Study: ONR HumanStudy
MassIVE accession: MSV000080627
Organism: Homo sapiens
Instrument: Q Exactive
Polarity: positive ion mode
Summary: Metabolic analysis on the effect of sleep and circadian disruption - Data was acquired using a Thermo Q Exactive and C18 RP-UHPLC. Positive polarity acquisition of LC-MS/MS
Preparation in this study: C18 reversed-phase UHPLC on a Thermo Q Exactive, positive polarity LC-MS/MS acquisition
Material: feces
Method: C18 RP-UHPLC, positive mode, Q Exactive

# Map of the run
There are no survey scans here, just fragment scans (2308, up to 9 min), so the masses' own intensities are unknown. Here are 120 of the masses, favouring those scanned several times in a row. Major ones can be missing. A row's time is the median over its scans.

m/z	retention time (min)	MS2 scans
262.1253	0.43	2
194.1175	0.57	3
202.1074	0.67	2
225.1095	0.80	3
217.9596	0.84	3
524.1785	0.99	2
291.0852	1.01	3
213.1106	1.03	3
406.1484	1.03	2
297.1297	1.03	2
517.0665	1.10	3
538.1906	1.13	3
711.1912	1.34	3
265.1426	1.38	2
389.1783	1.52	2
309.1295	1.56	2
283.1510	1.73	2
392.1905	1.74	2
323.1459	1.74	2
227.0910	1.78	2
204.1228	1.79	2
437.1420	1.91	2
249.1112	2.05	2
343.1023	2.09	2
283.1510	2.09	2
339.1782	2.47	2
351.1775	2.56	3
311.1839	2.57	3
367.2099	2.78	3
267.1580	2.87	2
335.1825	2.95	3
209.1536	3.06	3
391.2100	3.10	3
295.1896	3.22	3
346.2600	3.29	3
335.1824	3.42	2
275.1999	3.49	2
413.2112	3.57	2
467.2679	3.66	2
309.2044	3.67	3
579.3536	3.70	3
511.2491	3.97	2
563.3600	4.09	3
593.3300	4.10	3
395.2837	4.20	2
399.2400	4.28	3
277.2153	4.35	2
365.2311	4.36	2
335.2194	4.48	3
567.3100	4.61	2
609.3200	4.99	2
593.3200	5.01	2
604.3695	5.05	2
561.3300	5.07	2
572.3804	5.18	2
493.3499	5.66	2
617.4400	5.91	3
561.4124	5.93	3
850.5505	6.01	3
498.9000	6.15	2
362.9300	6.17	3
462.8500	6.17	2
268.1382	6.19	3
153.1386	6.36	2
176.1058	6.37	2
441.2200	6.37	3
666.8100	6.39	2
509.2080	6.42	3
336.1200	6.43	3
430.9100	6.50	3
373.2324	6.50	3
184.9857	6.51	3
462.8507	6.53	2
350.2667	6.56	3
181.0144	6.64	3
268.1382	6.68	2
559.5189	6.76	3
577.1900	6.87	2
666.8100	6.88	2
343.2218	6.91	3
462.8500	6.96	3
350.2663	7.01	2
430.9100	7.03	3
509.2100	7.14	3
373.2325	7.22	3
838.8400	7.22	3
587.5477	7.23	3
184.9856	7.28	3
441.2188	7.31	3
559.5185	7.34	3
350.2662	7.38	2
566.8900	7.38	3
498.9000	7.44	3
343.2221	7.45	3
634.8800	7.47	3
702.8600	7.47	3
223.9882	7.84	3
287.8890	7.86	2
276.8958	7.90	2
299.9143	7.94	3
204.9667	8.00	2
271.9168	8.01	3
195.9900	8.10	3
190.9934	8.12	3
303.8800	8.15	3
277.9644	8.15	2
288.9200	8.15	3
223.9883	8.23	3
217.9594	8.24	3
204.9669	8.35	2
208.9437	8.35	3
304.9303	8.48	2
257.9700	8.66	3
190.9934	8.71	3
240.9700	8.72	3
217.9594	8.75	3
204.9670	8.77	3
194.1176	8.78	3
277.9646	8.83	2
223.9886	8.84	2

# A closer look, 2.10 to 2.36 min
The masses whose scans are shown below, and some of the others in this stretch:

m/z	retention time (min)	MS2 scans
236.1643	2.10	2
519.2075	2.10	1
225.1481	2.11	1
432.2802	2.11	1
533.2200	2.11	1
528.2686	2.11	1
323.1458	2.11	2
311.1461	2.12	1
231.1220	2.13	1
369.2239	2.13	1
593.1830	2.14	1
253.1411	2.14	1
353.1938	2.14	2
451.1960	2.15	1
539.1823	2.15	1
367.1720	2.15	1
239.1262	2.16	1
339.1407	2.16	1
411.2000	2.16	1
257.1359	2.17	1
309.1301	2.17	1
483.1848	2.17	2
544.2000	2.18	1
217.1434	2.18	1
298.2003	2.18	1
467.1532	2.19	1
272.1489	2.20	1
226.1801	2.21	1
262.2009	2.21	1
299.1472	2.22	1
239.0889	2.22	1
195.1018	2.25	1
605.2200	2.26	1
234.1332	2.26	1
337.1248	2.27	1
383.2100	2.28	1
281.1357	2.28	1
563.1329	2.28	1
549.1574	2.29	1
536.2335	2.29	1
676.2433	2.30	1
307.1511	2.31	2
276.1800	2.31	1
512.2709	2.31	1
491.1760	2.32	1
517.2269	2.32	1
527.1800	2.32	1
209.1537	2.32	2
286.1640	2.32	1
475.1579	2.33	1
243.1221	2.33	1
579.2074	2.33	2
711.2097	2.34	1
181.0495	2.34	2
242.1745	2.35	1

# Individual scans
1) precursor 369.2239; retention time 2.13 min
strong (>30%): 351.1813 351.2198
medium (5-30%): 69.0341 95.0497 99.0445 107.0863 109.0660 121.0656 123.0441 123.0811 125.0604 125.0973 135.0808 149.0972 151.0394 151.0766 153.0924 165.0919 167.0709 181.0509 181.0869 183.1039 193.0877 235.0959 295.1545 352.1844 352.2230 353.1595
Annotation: Fragments with one fitting formula: 165.0919 C10H13O2+, 149.0972 C10H13O+, 135.0808 C9H11O+, 125.0604 C7H9O2+, 121.0656 C8H9O+, 107.0863 C8H11+, 99.0445 C5H7O2+, 95.0497 C6H7O+, 69.0341 C4H5O+.

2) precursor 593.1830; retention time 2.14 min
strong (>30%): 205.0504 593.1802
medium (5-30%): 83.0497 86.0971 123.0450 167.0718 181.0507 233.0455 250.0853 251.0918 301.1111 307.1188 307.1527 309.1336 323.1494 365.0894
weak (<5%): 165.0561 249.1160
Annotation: Fragments with one fitting formula: 123.0450 C7H7O2+, 86.0971 C5H12N+, 83.0497 C5H7O+. Commonly read as 86.0971 (leucine or isoleucine immonium), though other structures fit.

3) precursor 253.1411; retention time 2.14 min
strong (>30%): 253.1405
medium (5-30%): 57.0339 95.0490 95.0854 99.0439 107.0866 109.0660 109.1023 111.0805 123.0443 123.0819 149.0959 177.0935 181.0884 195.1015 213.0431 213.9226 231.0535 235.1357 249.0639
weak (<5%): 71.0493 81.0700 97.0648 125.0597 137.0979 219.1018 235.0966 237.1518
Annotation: Tentative composition C12H22NaO4+. This spectrum alone may not be enough to confirm it.

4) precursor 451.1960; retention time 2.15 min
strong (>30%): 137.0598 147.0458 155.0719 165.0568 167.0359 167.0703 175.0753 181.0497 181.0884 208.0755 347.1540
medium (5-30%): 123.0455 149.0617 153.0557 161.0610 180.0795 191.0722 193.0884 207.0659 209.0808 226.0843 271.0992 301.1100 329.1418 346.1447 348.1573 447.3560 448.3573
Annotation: Tentative composition C23H31O9+. A better scan would help confirm this.

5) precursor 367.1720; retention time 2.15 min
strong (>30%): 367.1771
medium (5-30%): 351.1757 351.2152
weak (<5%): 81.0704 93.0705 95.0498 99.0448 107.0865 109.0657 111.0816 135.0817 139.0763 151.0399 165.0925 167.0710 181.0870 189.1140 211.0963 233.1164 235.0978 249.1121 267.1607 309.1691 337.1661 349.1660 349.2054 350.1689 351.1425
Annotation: Fragments with one fitting formula: 139.0763 C8H11O2+, 109.0657 C7H9O+, 107.0865 C8H11+, 99.0448 C5H7O2+, 95.0498 C6H7O+, 93.0705 C7H9+, 81.0704 C6H9+.

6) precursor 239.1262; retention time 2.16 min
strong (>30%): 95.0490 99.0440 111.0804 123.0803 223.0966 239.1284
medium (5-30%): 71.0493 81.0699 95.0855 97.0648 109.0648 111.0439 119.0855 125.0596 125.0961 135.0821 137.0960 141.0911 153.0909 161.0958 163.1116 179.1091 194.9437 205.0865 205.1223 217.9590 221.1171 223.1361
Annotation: Candidate ion formulas, none certain: C13H19O4+ 0.68. If right, neutral C13H18O4, [M+H]+. Assuming C13H19O4+: fragments: 223.0966 C12H15O4+, 221.1171 C13H17O3+, 205.0865 C12H13O3+, 163.1116 C11H15O+, 161.0958 C11H13O+, 153.0909 C9H13O2+, 141.0911 C8H13O2+, 137.0960 C9H13O+, 125.0596 C7H9O2+, 119.0855 C9H11+, 111.0804 C7H11O+, 111.0439 C6H7O2+, 109.0648 C7H9O+, 99.0440 C5H7O2+, 97.0648 C6H9O+, 95.0855 C7H11+, 95.0490 C6H7O+, 81.0699 C6H9+, 71.0493 C4H7O+.

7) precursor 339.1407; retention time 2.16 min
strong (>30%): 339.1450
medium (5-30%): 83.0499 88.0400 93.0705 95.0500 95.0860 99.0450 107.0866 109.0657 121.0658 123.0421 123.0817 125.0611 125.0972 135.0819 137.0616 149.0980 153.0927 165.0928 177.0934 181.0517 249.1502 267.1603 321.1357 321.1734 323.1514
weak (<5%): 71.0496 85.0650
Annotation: Fragments with one fitting formula: 121.0658 C8H9O+, 109.0657 C7H9O+, 99.0450 C5H7O2+, 95.0860 C7H11+, 95.0500 C6H7O+, 93.0705 C7H9+, 88.0400 C3H6NO2+, 83.0499 C5H7O+, 71.0496 C4H7O+.

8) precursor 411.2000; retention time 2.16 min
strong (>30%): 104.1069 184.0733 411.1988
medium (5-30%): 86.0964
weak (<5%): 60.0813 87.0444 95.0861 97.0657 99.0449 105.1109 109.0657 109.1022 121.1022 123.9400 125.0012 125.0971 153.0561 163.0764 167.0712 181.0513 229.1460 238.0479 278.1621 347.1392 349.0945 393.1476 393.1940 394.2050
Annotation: Fragments with one fitting formula: 109.1022 C8H13+, 104.1069 C5H14NO+, 86.0964 C5H12N+. Commonly read as 104.1069 (choline), though other structures fit.

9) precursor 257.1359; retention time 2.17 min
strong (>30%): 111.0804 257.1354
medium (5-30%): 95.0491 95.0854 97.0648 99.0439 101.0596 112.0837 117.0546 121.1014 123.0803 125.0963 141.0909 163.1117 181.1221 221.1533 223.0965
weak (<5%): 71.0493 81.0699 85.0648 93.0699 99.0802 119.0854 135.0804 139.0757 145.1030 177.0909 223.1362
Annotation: C11H22NaO5+; most likely C11H22O5 as [M+Na]+. No structure assigned. Another ion of the same compound would help confirm this. Confidence 0.82.
Assigned peaks: 257.1354 precursor | 181.1221 C11H17O2+ | 163.1117 C11H15O+ | 141.0909 C8H13O2+ | 139.0757 C8H11O2+ | 135.0804 C9H11O+ | 121.1014 C9H13+ | 119.0854 C9H11+ | 117.0546 C5H9O3+ | 111.0804 C7H11O+ | 101.0596 C5H9O2+ | 99.0802 C6H11O+ | 99.0439 C5H7O2+ | 97.0648 C6H9O+ | 95.0854 C7H11+ | 95.0491 C6H7O+ | 93.0699 C7H9+ | 85.0648 C5H9O+ | 81.0699 C6H9+ | 71.0493 C4H7O+

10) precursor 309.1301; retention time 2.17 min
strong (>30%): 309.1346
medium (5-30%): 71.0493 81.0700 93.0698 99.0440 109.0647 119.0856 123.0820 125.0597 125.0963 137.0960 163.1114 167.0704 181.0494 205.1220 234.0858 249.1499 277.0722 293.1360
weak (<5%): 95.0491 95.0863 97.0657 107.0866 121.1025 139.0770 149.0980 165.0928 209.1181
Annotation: Fragments with one fitting formula: 119.0856 C9H11+, 107.0866 C8H11+, 97.0657 C6H9O+, 95.0863 C7H11+, 93.0698 C7H9+, 81.0700 C6H9+.

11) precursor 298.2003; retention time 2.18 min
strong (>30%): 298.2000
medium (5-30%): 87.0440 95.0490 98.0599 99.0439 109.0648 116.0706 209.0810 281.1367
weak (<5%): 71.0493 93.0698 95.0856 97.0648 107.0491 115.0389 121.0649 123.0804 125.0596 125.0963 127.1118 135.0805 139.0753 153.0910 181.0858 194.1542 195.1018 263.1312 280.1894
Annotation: Tentative composition C16H28NO4+. Confidence 0.68.
Assigned peaks: 298.2000 precursor | 280.1894 C16H26NO3+ | 195.1018 C11H15O3+ | 194.1542 C12H20NO+ | 181.0858 C10H13O3+ | 153.0910 C9H13O2+ | 139.0753 C8H11O2+ | 135.0805 C9H11O+ | 127.1118 C8H15O+ | 125.0596 C7H9O2+ | 121.0649 C8H9O+ | 116.0706 C5H10NO2+ | 115.0389 C5H7O3+ | 109.0648 C7H9O+ | 107.0491 C7H7O+ | 99.0439 C5H7O2+ | 98.0599 C5H8NO+ | 97.0648 C6H9O+ | 95.0856 C7H11+ | 95.0490 C6H7O+ | 93.0698 C7H9+ | 87.0440 C4H7O2+ | 71.0493 C4H7O+

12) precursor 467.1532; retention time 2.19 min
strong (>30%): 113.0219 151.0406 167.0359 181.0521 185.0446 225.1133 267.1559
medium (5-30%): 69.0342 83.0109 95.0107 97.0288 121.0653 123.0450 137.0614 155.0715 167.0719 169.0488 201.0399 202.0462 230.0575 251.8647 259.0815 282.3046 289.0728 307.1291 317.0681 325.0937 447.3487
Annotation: Fragments with one fitting formula: 123.0450 C7H7O2+, 121.0653 C8H9O+, 97.0288 C5H5O2+, 69.0342 C4H5O+.

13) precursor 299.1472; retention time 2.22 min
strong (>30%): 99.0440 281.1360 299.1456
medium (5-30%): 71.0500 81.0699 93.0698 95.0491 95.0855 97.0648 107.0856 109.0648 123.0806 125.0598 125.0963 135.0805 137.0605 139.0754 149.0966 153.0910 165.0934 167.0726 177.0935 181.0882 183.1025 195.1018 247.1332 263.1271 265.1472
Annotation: Mass differences fit H2O to 281.1360, 2 H2O to 263.1271. Candidate ion formulas, none certain: C15H23O6+ 0.71. If right, neutral C15H22O6, [M+H]+. Assuming C15H23O6+: assigned ions: 263.1271 C15H19O4+, 195.1018 C11H15O3+, 183.1025 C10H15O3+, 153.0910 C9H13O2+, 149.0966 C10H13O+, 139.0754 C8H11O2+, 137.0605 C8H9O2+, 135.0805 C9H11O+, 125.0598 C7H9O2+, 109.0648 C7H9O+, 107.0856 C8H11+, 99.0440 C5H7O2+, 97.0648 C6H9O+, 95.0855 C7H11+, 95.0491 C6H7O+, 93.0698 C7H9+, 81.0699 C6H9+, 71.0500 C4H7O+. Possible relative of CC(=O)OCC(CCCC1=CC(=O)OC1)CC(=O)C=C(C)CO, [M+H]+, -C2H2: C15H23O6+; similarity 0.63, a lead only.

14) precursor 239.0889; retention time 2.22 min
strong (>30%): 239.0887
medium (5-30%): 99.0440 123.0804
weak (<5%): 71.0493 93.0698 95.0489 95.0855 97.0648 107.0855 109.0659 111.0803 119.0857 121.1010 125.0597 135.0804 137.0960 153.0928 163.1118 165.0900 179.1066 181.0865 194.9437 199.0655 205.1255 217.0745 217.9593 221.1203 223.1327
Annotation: C10H16NaO5+; most likely C10H16O5 as [M+Na]+. No structure assigned. Confidence 0.83.
Assigned peaks: 239.0887 precursor | 181.0865 C10H13O3+ | 165.0900 C10H13O2+ | 137.0960 C9H13O+ | 135.0804 C9H11O+ | 125.0597 C7H9O2+ | 121.1010 C9H13+ | 119.0857 C9H11+ | 111.0803 C7H11O+ | 107.0855 C8H11+ | 99.0440 C5H7O2+ | 97.0648 C6H9O+ | 95.0855 C7H11+ | 95.0489 C6H7O+ | 93.0698 C7H9+ | 71.0493 C4H7O+

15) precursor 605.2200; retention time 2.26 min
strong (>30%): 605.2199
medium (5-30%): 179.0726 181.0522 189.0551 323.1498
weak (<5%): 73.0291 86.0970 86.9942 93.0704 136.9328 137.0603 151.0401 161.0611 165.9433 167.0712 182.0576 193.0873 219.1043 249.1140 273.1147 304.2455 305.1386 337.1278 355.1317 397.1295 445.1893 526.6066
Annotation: Fragments with one fitting formula: 93.0704 C7H9+, 86.0970 C5H12N+, 73.0291 C3H5O2+. Commonly read as 86.0970 (leucine or isoleucine immonium), though other structures fit.

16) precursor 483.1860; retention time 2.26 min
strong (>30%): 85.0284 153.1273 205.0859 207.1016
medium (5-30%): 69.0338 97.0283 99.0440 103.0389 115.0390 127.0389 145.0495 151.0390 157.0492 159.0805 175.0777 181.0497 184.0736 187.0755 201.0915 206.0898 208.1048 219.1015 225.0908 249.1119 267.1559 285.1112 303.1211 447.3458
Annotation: Mass differences fit C6H12O6 to 303.1211. Fragments with one fitting formula: 115.0390 C5H7O3+, 103.0389 C4H7O3+, 85.0284 C4H5O2+.

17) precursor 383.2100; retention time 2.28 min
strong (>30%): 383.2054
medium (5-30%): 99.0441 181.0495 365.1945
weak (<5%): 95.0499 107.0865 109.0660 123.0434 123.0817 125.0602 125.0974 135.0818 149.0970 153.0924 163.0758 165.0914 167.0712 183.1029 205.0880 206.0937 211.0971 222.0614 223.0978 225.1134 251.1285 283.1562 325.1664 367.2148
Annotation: Fragments with one fitting formula: 149.0970 C10H13O+, 125.0602 C7H9O2+, 107.0865 C8H11+, 95.0499 C6H7O+.

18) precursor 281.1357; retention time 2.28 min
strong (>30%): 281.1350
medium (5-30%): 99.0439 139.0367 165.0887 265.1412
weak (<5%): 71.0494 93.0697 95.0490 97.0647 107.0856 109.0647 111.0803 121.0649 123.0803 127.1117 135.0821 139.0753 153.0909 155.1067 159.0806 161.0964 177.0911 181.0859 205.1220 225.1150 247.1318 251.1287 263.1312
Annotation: C13H22NaO5+; most likely C13H22O5 as [M+Na]+. No structure assigned. Confidence 0.77.
Assigned peaks: 281.1350 precursor | 205.1220 C13H17O2+ | 181.0859 C10H13O3+ | 177.0911 C11H13O2+ | 165.0887 C8H14NaO2+ | 161.0964 C11H13O+ | 159.0806 C11H11O+ | 155.1067 C9H15O2+ | 153.0909 C9H13O2+ | 139.0753 C8H11O2+ | 139.0367 C5H8NaO3+ | 127.1117 C8H15O+ | 121.0649 C8H9O+ | 111.0803 C7H11O+ | 109.0647 C7H9O+ | 107.0856 C8H11+ | 99.0439 C5H7O2+ | 97.0647 C6H9O+ | 95.0490 C6H7O+ | 93.0697 C7H9+ | 71.0494 C4H7O+

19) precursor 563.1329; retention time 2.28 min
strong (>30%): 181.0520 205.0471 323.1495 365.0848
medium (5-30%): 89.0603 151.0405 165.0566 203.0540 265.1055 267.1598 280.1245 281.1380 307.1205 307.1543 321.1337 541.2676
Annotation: C24H28NaO14+; most likely C24H28O14 as [M+Na]+. No structure assigned. A better scan would help confirm this. Confidence 0.78.
Candidates for C24H28O14 [M+Na]+, with the chance of each: COc1cc(C(=O)OCC2OC(Oc3c(OC)cc(C(=O)O)cc3OC)C(O)C(O)C2O)cc(OC)c1O: 32% | COc1cc(C(=O)OCC2OC(OC(=O)c3cc(OC)c(O)c(OC)c3)C(O)C(O)C2O)cc(OC)c1O: 16% | none of these: 52%
Assigned peaks: 323.1495 C17H23O6+ | 321.1337 C17H21O6+ | 307.1543 C17H23O5+ | 281.1380 C15H21O5+ | 267.1598 C15H23O4+ | 205.0471 C9H10NaO4+ | 203.0540 C8H11O6+ | 89.0603 C4H9O2+

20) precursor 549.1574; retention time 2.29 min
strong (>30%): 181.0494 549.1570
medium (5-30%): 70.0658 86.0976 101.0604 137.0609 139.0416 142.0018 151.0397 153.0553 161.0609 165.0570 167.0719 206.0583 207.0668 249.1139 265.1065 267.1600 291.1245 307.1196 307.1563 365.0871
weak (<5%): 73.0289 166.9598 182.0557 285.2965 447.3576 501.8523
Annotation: Fragments with one fitting formula: 153.0553 C8H9O3+, 101.0604 C5H9O2+, 73.0289 C3H5O2+, 70.0658 C4H8N+.

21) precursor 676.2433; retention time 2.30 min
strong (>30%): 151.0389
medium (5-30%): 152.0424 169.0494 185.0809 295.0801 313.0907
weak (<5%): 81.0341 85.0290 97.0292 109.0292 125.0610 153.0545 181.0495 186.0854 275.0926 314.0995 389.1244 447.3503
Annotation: C29H42NO17+; most likely C29H38O17 as [M+NH4]+. No structure assigned. Confidence 0.89.
Assigned peaks: 313.0907 C14H17O8+ | 295.0801 C14H15O7+ | 185.0809 C9H13O4+ | 181.0495 C9H9O4+ | 169.0494 C8H9O4+ | 153.0545 C8H9O3+ | 151.0389 C8H7O3+

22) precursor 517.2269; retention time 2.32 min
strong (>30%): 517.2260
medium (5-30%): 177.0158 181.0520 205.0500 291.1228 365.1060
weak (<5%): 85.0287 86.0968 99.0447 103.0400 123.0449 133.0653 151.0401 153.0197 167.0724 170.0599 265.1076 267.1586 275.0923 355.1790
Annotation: Fragments with one fitting formula: 123.0449 C7H7O2+, 99.0447 C5H7O2+, 86.0968 C5H12N+, 85.0287 C4H5O2+.

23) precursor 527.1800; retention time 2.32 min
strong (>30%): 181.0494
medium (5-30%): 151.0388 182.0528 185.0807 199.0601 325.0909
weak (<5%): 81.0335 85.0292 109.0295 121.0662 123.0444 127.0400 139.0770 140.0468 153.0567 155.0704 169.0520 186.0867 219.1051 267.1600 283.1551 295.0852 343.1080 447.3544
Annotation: C24H31O13+; most likely C24H30O13 as [M+H]+. No structure assigned. A better scan would help confirm this. Confidence 0.75.
Assigned peaks: 325.0909 C15H17O8+ | 199.0601 C9H11O5+ | 185.0807 C9H13O4+ | 181.0494 C9H9O4+ | 151.0388 C8H7O3+

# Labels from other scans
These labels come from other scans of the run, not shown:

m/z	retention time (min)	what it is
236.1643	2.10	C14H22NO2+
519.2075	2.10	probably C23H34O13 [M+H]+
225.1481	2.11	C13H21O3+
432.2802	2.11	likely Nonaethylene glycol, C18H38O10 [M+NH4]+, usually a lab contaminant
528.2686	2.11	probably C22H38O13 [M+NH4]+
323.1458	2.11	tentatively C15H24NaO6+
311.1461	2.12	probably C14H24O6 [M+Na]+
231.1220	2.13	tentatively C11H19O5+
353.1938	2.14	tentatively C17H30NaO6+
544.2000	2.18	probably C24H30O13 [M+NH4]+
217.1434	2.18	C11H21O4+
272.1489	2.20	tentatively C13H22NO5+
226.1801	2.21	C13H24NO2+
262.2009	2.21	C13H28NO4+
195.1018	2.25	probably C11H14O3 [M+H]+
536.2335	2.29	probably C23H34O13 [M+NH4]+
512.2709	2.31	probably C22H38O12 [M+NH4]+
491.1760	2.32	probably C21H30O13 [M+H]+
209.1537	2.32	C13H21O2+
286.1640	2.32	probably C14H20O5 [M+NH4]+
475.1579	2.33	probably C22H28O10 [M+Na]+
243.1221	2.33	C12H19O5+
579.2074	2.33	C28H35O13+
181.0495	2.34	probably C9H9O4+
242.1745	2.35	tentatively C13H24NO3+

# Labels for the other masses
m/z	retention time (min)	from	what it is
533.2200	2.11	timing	probably [M+Na]+ of the molecule that gives 528.2686 (C22H38O13)
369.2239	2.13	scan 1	unlabelled
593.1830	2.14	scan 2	unlabelled
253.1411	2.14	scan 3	tentatively C12H22NaO4+
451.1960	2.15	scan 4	tentatively C23H31O9+
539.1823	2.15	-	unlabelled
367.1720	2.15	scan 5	unlabelled
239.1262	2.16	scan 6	unlabelled
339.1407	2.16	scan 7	unlabelled
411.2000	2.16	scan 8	unlabelled
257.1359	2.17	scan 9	probably C11H22O5 [M+Na]+
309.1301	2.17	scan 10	unlabelled
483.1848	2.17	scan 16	unlabelled
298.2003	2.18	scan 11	tentatively C16H28NO4+
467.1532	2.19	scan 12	unlabelled
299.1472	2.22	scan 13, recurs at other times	unlabelled (perhaps background, or a peak's tail)
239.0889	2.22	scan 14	probably C10H16O5 [M+Na]+
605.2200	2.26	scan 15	unlabelled
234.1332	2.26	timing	probably [M+NH4]+ of the molecule that gives 239.0889 (C10H16O5)
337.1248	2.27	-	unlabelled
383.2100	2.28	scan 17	unlabelled
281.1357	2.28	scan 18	probably C13H22O5 [M+Na]+
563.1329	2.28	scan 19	probably C24H28O14 [M+Na]+
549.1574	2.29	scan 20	unlabelled
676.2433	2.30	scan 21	probably C29H38O17 [M+NH4]+
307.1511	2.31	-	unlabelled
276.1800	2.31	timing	probably [M+NH4]+ of the molecule that gives 281.1357 (C13H22O5)
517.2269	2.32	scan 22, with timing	probably [M+Na]+ of the molecule that gives 512.2709 (C22H38O12)
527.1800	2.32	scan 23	probably C24H30O13 [M+H]+
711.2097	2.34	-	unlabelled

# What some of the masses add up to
- At 2.11 min, 2 masses probably come from one molecule, C22H38O13: 528.2686 [M+NH4]+ and 533.2200 [M+Na]+.
- At 2.22 min, 2 masses probably come from one molecule, C10H16O5: 239.0889 [M+Na]+ and 234.1332 [M+NH4]+.
- At 2.28 min, 2 masses probably come from one molecule, C13H22O5: 281.1357 [M+Na]+ and 276.1800 [M+NH4]+.
- At 2.31 min, 2 masses probably come from one molecule, C22H38O12: 512.2709 [M+NH4]+ and 517.2269 [M+Na]+.